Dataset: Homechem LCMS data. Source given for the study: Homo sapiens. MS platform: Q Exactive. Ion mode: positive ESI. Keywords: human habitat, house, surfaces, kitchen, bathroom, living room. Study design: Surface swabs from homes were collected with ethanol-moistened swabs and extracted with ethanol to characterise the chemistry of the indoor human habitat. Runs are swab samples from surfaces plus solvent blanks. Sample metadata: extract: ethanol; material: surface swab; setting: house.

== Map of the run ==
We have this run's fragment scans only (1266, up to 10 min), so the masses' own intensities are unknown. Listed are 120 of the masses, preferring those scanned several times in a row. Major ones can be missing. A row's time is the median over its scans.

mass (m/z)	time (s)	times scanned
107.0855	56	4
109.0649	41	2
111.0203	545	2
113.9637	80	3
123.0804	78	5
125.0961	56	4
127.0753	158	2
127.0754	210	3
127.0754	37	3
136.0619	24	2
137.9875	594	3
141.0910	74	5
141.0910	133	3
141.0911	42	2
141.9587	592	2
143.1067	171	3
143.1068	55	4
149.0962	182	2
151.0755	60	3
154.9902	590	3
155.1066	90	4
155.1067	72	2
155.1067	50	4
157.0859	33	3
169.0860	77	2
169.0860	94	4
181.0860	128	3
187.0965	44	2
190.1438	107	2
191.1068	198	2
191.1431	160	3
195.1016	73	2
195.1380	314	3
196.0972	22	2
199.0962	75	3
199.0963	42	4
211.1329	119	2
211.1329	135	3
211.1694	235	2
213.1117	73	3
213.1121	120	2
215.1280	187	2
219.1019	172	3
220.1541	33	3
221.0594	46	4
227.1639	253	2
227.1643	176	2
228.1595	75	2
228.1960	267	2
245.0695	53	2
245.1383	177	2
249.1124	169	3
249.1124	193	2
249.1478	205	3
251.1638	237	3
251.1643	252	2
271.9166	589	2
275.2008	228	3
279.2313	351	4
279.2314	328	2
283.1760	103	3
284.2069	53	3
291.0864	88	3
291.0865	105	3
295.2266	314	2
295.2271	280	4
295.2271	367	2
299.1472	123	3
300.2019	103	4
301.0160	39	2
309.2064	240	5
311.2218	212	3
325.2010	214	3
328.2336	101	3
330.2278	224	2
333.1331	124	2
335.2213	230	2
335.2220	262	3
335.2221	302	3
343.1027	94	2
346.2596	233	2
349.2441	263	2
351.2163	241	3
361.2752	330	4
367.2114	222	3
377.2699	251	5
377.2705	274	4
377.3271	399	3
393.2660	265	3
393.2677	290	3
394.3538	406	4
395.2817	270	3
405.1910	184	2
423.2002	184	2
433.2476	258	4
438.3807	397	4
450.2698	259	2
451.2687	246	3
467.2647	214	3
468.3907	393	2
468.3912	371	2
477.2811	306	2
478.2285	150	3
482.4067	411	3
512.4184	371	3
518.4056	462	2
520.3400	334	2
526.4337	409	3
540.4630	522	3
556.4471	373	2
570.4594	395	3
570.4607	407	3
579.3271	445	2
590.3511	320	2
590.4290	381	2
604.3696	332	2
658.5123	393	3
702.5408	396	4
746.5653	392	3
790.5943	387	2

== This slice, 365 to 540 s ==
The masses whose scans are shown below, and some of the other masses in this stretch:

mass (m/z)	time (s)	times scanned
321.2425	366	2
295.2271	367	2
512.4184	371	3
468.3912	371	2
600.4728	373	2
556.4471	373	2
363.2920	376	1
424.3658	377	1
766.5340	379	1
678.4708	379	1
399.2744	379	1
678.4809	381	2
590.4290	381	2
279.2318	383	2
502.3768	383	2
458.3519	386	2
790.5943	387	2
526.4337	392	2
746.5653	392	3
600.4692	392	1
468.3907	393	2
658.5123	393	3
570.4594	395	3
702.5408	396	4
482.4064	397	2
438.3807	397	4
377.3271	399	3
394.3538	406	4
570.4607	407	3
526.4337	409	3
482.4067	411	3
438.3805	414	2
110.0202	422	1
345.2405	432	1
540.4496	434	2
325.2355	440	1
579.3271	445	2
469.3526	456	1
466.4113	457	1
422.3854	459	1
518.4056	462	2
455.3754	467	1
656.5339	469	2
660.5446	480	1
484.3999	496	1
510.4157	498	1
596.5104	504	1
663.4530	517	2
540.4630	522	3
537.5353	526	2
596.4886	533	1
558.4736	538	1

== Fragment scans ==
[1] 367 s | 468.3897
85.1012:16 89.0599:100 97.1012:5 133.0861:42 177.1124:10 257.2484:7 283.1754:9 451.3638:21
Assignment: C24H54NO7+; most likely C24H50O7 as [M+NH4]+. No structure assigned. Confidence 0.81. Class: Organooxygen compounds.
Peak formulas, by exact mass: 85.1012 = C6H13+; 97.1012 = C7H13+; 257.2484 = C16H33O2+; 283.1754 = C12H27O7+ (C12H27N lost); 451.3638 = C24H51O7+ (NH3 lost)
Ranked candidates for C24H50O7 [M+NH4]+: Hexaethylene glycol monododecyl ether, CCCCCCCCCCCCOCCOCCOCCOCCOCCOCCO, p=0.38; CCCCCCCCCCC(C)OCCOCCOCCOCCOCCOCCO (in silico), p=0.05; something else, p=0.57

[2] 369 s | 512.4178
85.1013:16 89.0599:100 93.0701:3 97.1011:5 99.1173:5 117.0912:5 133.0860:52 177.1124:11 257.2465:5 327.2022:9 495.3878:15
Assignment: [M+NH4]+ of C26H54O8; a weak lead is Dodecylheptaglycol, CCCCCCCCCCCCOCCOCCOCCOCCOCCOCCOCCO or something close to it. Confidence 0.70.
Peak formulas, by exact mass: 85.1013 = C6H13+; 89.0599 = C4H9O2+; 97.1011 = C7H13+; 99.1173 = C7H15+; 117.0912 = C6H13O2+; 133.0860 = C6H13O3+; 177.1124 = C8H17O4+; 327.2022 = C14H31O8+ (C12H27N lost); 495.3878 = C26H55O8+ (NH3 lost)

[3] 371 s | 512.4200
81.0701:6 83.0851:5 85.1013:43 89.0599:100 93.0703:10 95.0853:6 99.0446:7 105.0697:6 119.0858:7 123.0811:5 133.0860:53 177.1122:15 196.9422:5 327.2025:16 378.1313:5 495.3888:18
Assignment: Low-mass fragments fit 133.0860 C6H13O3+, 123.0811 C8H11O+, 119.0858 C9H11+, 105.0697 C8H9+, 99.0446 C5H7O2+, 95.0853 C7H11+, 93.0703 C7H9+, 89.0599 C4H9O2+, 85.1013 C6H13+, 81.0701 C6H9+.

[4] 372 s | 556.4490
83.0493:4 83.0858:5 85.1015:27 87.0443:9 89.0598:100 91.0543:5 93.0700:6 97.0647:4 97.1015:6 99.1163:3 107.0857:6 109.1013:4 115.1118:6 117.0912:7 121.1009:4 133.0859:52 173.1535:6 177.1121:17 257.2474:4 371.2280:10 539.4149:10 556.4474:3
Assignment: Low-mass fragments fit 173.1535 C10H21O2+, 133.0859 C6H13O3+, 117.0912 C6H13O2+, 115.1118 C7H15O+, 107.0857 C8H11+, 97.1015 C7H13+, 93.0700 C7H9+, 89.0598 C4H9O2+, 87.0443 C4H7O2+, 85.1015 C6H13+, 83.0858 C6H11+.

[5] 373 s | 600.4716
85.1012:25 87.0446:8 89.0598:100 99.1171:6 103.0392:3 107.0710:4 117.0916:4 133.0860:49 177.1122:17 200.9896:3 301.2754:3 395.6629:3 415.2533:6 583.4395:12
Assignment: Tentative composition C30H66NO10+. A better scan would help confirm this. Confidence 0.66.
Peak formulas, by exact mass: 85.1012 = C6H13+; 87.0446 = C4H7O2+; 89.0598 = C4H9O2+; 99.1171 = C7H15+; 117.0916 = C6H13O2+; 133.0860 = C6H13O3+; 177.1122 = C8H17O4+; 415.2533 = C18H39O10+ (C12H27N lost); 583.4395 = C30H63O10+ (NH3 lost)
Ranked candidates for C30H62O10 [M+NH4]+: CCCCCCCCCCOCC(C)OCC(C)OCCOCCOCCOCCOCCOCCOCCO, p=0.32; something else, p=0.68

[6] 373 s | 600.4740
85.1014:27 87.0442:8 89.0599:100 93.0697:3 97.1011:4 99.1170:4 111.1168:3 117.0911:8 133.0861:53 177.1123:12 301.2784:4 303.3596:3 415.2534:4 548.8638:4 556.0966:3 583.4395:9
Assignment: Low-mass fragments fit 133.0861 C6H13O3+, 117.0911 C6H13O2+, 89.0599 C4H9O2+, 87.0442 C4H7O2+, 85.1014 C6H13+.

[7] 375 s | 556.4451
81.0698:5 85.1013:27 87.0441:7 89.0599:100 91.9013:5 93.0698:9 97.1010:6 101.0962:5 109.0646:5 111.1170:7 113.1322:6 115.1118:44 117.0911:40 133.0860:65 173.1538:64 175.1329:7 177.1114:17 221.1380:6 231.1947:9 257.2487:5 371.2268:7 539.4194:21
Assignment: [M+NH4]+ of C28H58O9; a weak lead is Octaethylene glycol monododecyl ether, CCCCCCCCCCCCOCCOCCOCCOCCOCCOCCOCCOCCO or something close to it. A better scan would help confirm this. Confidence 0.58.
Peak formulas, by exact mass: 81.0698 = C6H9+; 85.1013 = C6H13+; 87.0441 = C4H7O2+; 89.0599 = C4H9O2+; 93.0698 = C7H9+; 97.1010 = C7H13+; 101.0962 = C6H13O+; 109.0646 = C7H9O+; 111.1170 = C8H15+; 113.1322 = C8H17+; 115.1118 = C7H15O+; 117.0911 = C6H13O2+; 133.0860 = C6H13O3+; 173.1538 = C10H21O2+; 175.1329 = C9H19O3+; 177.1114 = C8H17O4+; 221.1380 = C10H21O5+; 231.1947 = C13H27O3+; 257.2487 = C16H33O2+; 371.2268 = C16H35O9+ (C12H27N lost)

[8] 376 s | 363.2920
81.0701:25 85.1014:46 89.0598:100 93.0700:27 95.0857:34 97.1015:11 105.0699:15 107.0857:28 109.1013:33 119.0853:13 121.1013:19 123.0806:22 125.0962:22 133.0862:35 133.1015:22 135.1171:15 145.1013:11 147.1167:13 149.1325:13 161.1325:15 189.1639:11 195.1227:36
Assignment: Low-mass fragments fit 161.1325 C12H17+, 149.1325 C11H17+, 147.1167 C11H15+, 145.1013 C11H13+, 135.1171 C10H15+, 133.1015 C10H13+, 133.0862 C6H13O3+, 125.0962 C8H13O+, 123.0806 C8H11O+, 121.1013 C9H13+, 119.0853 C9H11+, 109.1013 C8H13+, 107.0857 C8H11+, 105.0699 C8H9+, 97.1015 C7H13+, 95.0857 C7H11+, 93.0700 C7H9+, 89.0598 C4H9O2+, 85.1014 C6H13+, 81.0701 C6H9+.

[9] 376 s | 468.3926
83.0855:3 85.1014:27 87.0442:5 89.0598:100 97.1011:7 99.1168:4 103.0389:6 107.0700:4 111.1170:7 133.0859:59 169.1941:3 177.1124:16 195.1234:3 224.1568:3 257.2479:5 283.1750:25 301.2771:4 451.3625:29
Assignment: C24H54NO7+; most likely C24H50O7 as [M+NH4]+. No structure assigned. Confidence 0.81.
Peak formulas, by exact mass: 85.1014 = C6H13+; 87.0442 = C4H7O2+; 97.1011 = C7H13+; 103.0389 = C4H7O3+; 111.1170 = C8H15+; 257.2479 = C16H33O2+; 283.1750 = C12H27O7+ (C12H27N lost); 451.3625 = C24H51O7+ (NH3 lost)
Ranked candidates for C24H50O7 [M+NH4]+: Hexaethylene glycol monododecyl ether, CCCCCCCCCCCCOCCOCCOCCOCCOCCOCCO, p=0.38; CCCCCCCCCCC(C)OCCOCCOCCOCCOCCOCCO (in silico), p=0.05; something else, p=0.57

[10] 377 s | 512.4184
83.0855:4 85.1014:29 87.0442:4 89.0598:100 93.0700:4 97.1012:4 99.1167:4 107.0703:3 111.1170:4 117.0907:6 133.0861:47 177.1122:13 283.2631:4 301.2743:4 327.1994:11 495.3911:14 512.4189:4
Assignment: [M+NH4]+ of C26H54O8; a weak lead is Dodecylheptaglycol, CCCCCCCCCCCCOCCOCCOCCOCCOCCOCCOCCO or something close to it. Confidence 0.70.
Peak formulas, by exact mass: 85.1014 = C6H13+; 87.0442 = C4H7O2+; 89.0598 = C4H9O2+; 99.1167 = C7H15+; 117.0907 = C6H13O2+; 133.0861 = C6H13O3+; 177.1122 = C8H17O4+; 495.3911 = C26H55O8+ (NH3 lost); 512.4189 = C26H58NO8+ precursor

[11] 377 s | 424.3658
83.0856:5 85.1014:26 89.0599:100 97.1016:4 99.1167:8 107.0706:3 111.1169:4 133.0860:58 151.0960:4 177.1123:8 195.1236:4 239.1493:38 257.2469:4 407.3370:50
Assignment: Likely Laureth-5, CCCCCCCCCCCCOCCOCCOCCOCCOCCO or a close isomer (C22H46O6, [M+NH4]+). Confidence 0.82.
Peak formulas, by exact mass: 83.0856 = C6H11+; 85.1014 = C6H13+; 99.1167 = C7H15+; 195.1236 = C8H19O5+; 239.1493 = C10H23O6+ (C12H27N lost); 407.3370 = C22H47O6+ (NH3 lost)

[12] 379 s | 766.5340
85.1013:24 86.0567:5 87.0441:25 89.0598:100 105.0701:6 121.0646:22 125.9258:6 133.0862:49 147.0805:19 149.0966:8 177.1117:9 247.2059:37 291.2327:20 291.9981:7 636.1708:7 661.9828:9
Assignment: [M+NH4]+ of C39H72O13; a weak lead is CCCCCCCCCc1ccc(OCCOCCOCCOCCOCCOCCOCCOCCOCCOCCOCCOCCO)cc1 or something close to it. Confidence 0.52.
Peak formulas, by exact mass: 85.1013 = C6H13+; 87.0441 = C4H7O2+; 89.0598 = C4H9O2+; 105.0701 = C8H9+; 121.0646 = C8H9O+; 133.0862 = C6H13O3+; 147.0805 = C10H11O+; 149.0966 = C10H13O+; 177.1117 = C8H17O4+; 247.2059 = C17H27O+; 291.2327 = C19H31O2+
Ranked candidates for C39H72O13 [M+NH4]+: CCCCCCCCCc1ccc(OCCOCCOCCOCCOCCOCCOCCOCCOCCOCCOCCOCCO)cc1, p=0.33; CCCCCCC(C)(C)c1ccc(OCCOCCOCCOCCOCCOCCOCCOCCOCCOCCOCCOCCO)cc1, p=0.04; something else, p=0.63

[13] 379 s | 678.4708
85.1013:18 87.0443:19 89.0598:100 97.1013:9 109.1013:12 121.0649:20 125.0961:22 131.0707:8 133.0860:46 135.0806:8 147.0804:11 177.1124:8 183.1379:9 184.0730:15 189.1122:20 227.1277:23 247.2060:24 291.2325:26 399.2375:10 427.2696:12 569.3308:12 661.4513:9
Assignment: Ranked ion formulas (unconfirmed): C35H69NO9P+, score 0.68. Under C35H69NO9P+: assigned ions: 291.2325 C19H31O2+, 247.2060 C17H27O+, 227.1277 C12H19O4+, 189.1122 C9H17O4+, 184.0730 C5H15NO4P+, 183.1379 C11H19O2+, 147.0804 C10H11O+, 135.0806 C9H11O+, 131.0707 C6H11O3+, 125.0961 C8H13O+, 121.0649 C8H9O+, 109.1013 C8H13+, 97.1013 C7H13+, 87.0443 C4H7O2+, 85.1013 C6H13+.

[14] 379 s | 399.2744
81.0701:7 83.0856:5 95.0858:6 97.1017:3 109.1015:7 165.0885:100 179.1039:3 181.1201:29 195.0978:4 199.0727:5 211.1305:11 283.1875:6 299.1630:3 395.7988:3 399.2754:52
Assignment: Composition C22H39O6+; not identified further. A better scan would help confirm this. Much of the strong signal is not assigned to this ion.

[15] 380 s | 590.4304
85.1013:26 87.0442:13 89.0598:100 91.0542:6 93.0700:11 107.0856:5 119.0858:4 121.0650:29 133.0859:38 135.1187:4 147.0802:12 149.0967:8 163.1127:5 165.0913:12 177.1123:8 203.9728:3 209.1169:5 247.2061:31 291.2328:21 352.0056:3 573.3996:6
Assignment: Low-mass fragments fit 165.0913 C10H13O2+, 149.0967 C10H13O+, 133.0859 C6H13O3+, 121.0650 C8H9O+, 93.0700 C7H9+, 91.0542 C7H7+, 89.0598 C4H9O2+, 87.0442 C4H7O2+, 85.1013 C6H13+.

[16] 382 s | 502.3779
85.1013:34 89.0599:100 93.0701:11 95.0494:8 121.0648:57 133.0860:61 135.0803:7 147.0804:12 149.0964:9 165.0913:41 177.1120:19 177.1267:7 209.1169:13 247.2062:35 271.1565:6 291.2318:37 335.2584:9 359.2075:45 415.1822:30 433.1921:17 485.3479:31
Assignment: Low-mass fragments fit 165.0913 C10H13O2+, 149.0964 C10H13O+, 135.0803 C9H11O+, 133.0860 C6H13O3+, 121.0648 C8H9O+, 95.0494 C6H7O+, 93.0701 C7H9+, 89.0599 C4H9O2+, 85.1013 C6H13+.

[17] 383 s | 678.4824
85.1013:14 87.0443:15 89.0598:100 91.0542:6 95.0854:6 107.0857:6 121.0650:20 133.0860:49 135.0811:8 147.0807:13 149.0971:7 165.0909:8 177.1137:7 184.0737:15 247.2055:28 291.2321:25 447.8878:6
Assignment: [M+NH4]+ of C35H64O11; a weak lead is CCCCCCCCCc1ccc(OCCOCCOCCOCCOCCOCCOCCOCCOCCOCCO)cc1 or something close to it. Confidence 0.52.
Peak formulas, by exact mass: 85.1013 = C6H13+; 87.0443 = C4H7O2+; 89.0598 = C4H9O2+; 91.0542 = C7H7+; 95.0854 = C7H11+; 107.0857 = C8H11+; 121.0650 = C8H9O+; 133.0860 = C6H13O3+; 135.0811 = C9H11O+; 147.0807 = C10H11O+; 149.0971 = C10H13O+; 165.0909 = C10H13O2+; 247.2055 = C17H27O+; 291.2321 = C19H31O2+
Ranked candidates for C35H64O11 [M+NH4]+: CCCCCCCCCc1ccc(OCCOCCOCCOCCOCCOCCOCCOCCOCCOCCO)cc1, p=0.17; CCCCCCC(C)(C)c1ccc(OCCOCCOCCOCCOCCOCCOCCOCCOCCOCCO)cc1, p=0.14; CC(C)CC(C)CC(C)c1ccc(OCCOCCOCCOCCOCCOCCOCCOCCOCCOCCO)cc1, p=0.06; something else, p=0.63

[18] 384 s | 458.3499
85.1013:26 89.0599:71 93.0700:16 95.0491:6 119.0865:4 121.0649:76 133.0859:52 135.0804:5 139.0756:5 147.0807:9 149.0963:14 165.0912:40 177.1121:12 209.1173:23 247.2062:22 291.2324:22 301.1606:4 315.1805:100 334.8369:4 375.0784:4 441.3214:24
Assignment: C25H48NO6+; most likely C25H44O6 as [M+NH4]+. No structure assigned. Confidence 1.00. Class: Benzene and substituted derivatives.
Peak formulas, by exact mass: 85.1013 = C6H13+; 93.0700 = C7H9+; 95.0491 = C6H7O+; 119.0865 = C9H11+; 121.0649 = C8H9O+; 135.0804 = C9H11O+; 139.0756 = C8H11O2+; 147.0807 = C10H11O+; 149.0963 = C10H13O+; 165.0912 = C10H13O2+; 209.1173 = C12H17O3+; 247.2062 = C17H27O+; 315.1805 = C16H27O6+ (C9H21N lost); 441.3214 = C25H45O6+ (NH3 lost)
Ranked candidates for C25H44O6 [M+NH4]+: CCCCCCC(C)(C)c1ccc(OCCOCCOCCOCCOCCO)cc1, p=0.28; CCCCCCCCCc1ccc(OCCOCCOCCOCCOCCO)cc1, p=0.14; something else, p=0.58

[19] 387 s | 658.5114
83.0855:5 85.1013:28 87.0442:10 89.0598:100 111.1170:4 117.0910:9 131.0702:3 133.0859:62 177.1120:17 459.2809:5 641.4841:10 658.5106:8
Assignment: [M+NH4]+ of C33H68O11; a weak lead is C13-Alcohol-10-ethoxylate, CCCCCCCCCCCCCOCCOCCOCCOCCOCCOCCOCCOCCOCCOCCO or something close to it. Confidence 0.52.
Peak formulas, by exact mass: 83.0855 = C6H11+; 85.1013 = C6H13+; 87.0442 = C4H7O2+; 89.0598 = C4H9O2+; 111.1170 = C8H15+; 117.0910 = C6H13O2+; 133.0859 = C6H13O3+; 177.1120 = C8H17O4+; 459.2809 = C20H43O11+ (C13H29N lost); 641.4841 = C33H69O11+ (NH3 lost); 658.5106 = C33H72NO11+ precursor
Ranked candidates for C33H68O11 [M+NH4]+: C13-Alcohol-10-ethoxylate, CCCCCCCCCCCCCOCCOCCOCCOCCOCCOCCOCCOCCOCCOCCO, p=0.41; CC(C)CCCCCCCCCCOCCOCCOCCOCCOCCOCCOCCOCCOCCOCCO, p=0.05; something else, p=0.54

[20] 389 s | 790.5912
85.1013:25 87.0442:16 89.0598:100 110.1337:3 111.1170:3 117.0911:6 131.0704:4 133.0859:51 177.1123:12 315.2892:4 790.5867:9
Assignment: C39H84NO14+; most likely C39H80O14 as [M+NH4]+. No structure assigned. Confidence 0.84.
Peak formulas, by exact mass: 85.1013 = C6H13+; 87.0442 = C4H7O2+; 89.0598 = C4H9O2+; 117.0911 = C6H13O2+; 131.0704 = C6H11O3+; 133.0859 = C6H13O3+; 177.1123 = C8H17O4+; 315.2892 = C19H39O3+; 790.5867 = C39H84NO14+ precursor
Ranked candidates for C39H80O14 [M+NH4]+: CCCCCCCCCCCCCOCCOCCOCCOCCOCCOCCOCCOCCOCCOCCOCCOCCOCCO, p=0.45; CC(C)CCCCCCCCCCOCCOCCOCCOCCOCCOCCOCCOCCOCCOCCOCCOCCOCCO, p=0.05; something else, p=0.50

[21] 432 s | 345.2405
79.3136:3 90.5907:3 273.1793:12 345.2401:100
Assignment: Tentative composition C20H34NaO3+. A better scan would help confirm this.

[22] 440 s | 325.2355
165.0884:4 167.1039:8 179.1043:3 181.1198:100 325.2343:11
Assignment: Ranked ion formulas (unconfirmed): C17H34NaO4+, score 0.21.

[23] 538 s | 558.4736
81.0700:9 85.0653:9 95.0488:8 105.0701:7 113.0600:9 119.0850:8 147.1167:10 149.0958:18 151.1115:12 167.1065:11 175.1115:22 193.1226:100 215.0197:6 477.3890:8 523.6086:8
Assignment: C32H64NO6+ fits the precursor's mass; [M+NH4]+ of C32H60O6. Structure not assigned.
Peak formulas, by exact mass: 81.0700 = C6H9+; 85.0653 = C5H9O+; 95.0488 = C6H7O+; 105.0701 = C8H9+; 113.0600 = C6H9O2+; 119.0850 = C9H11+; 147.1167 = C11H15+; 149.0958 = C10H13O+; 151.1115 = C10H15O+; 167.1065 = C10H15O2+; 175.1115 = C12H15O+; 193.1226 = C12H17O2+

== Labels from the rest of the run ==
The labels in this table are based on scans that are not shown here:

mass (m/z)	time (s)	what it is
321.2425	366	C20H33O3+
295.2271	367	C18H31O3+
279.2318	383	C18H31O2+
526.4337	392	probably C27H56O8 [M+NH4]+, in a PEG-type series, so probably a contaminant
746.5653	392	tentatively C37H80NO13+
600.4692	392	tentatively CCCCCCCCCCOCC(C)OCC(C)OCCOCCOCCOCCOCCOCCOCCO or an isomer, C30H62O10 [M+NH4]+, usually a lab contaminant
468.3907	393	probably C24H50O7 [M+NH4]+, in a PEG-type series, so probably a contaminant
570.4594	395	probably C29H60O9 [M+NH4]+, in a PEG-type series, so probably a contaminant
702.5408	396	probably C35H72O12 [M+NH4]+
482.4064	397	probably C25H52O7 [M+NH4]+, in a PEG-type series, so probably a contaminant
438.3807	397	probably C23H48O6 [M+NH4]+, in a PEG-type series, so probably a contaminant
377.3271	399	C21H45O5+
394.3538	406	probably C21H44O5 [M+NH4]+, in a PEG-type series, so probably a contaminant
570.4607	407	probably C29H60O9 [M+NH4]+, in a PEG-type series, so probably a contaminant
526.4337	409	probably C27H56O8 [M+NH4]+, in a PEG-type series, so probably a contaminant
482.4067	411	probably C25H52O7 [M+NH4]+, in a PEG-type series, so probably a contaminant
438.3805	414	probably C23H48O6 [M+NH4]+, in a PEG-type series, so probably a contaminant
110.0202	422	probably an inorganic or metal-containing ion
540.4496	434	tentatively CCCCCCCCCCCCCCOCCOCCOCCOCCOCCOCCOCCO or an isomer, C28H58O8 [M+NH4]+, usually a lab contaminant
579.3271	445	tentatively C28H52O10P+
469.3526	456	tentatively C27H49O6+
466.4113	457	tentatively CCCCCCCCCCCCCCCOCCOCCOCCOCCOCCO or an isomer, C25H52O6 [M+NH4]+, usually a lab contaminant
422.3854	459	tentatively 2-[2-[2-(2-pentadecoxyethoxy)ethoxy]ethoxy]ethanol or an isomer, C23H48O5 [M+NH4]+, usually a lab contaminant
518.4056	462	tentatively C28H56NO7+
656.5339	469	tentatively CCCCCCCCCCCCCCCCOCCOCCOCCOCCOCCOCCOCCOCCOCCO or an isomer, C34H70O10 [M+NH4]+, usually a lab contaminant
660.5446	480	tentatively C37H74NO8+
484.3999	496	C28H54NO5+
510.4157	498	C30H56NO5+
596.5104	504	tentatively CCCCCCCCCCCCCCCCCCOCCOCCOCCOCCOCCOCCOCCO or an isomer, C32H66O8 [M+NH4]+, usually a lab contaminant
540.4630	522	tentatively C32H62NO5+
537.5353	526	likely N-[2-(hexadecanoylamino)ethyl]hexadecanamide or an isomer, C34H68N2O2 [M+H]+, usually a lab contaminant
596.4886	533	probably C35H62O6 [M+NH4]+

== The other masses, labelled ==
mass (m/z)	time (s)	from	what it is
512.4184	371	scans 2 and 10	tentatively Dodecylheptaglycol or an isomer, C26H54O8 [M+NH4]+, usually a lab contaminant
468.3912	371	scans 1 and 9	probably C24H50O7 [M+NH4]+, in a PEG-type series, so probably a contaminant
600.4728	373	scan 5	tentatively C30H66NO10+, in a PEG-type series, so probably a contaminant
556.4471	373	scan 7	tentatively Octaethylene glycol monododecyl ether or an isomer, C28H58O9 [M+NH4]+, usually a lab contaminant
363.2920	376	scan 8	unknown
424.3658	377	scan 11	likely Laureth-5 or an isomer, C22H46O6 [M+NH4]+, usually a lab contaminant
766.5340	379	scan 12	tentatively CCCCCCCCCc1ccc(OCCOCCOCCOCCOCCOCCOCCOCCOCCOCCOCCOCCO)cc1 or an isomer, C39H72O13 [M+NH4]+, usually a lab contaminant
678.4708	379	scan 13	unknown
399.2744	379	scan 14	probably C22H39O6+ (the spectrum may be mixed)
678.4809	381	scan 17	tentatively CCCCCCCCCc1ccc(OCCOCCOCCOCCOCCOCCOCCOCCOCCOCCO)cc1 or an isomer, C35H64O11 [M+NH4]+, usually a lab contaminant
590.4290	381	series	probably a PEG-type polymer or detergent, in a series 44.026 Da apart in neutral mass
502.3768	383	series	probably a PEG-type polymer or detergent, in a series 44.026 Da apart in neutral mass
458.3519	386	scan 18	probably C25H44O6 [M+NH4]+, in a PEG-type series, so probably a contaminant
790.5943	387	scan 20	probably C39H80O14 [M+NH4]+
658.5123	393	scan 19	tentatively C13-Alcohol-10-ethoxylate or an isomer, C33H68O11 [M+NH4]+, usually a lab contaminant
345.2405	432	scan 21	tentatively C20H34NaO3+
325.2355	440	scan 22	unknown
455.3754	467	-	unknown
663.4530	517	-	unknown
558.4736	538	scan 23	probably C32H60O6 [M+NH4]+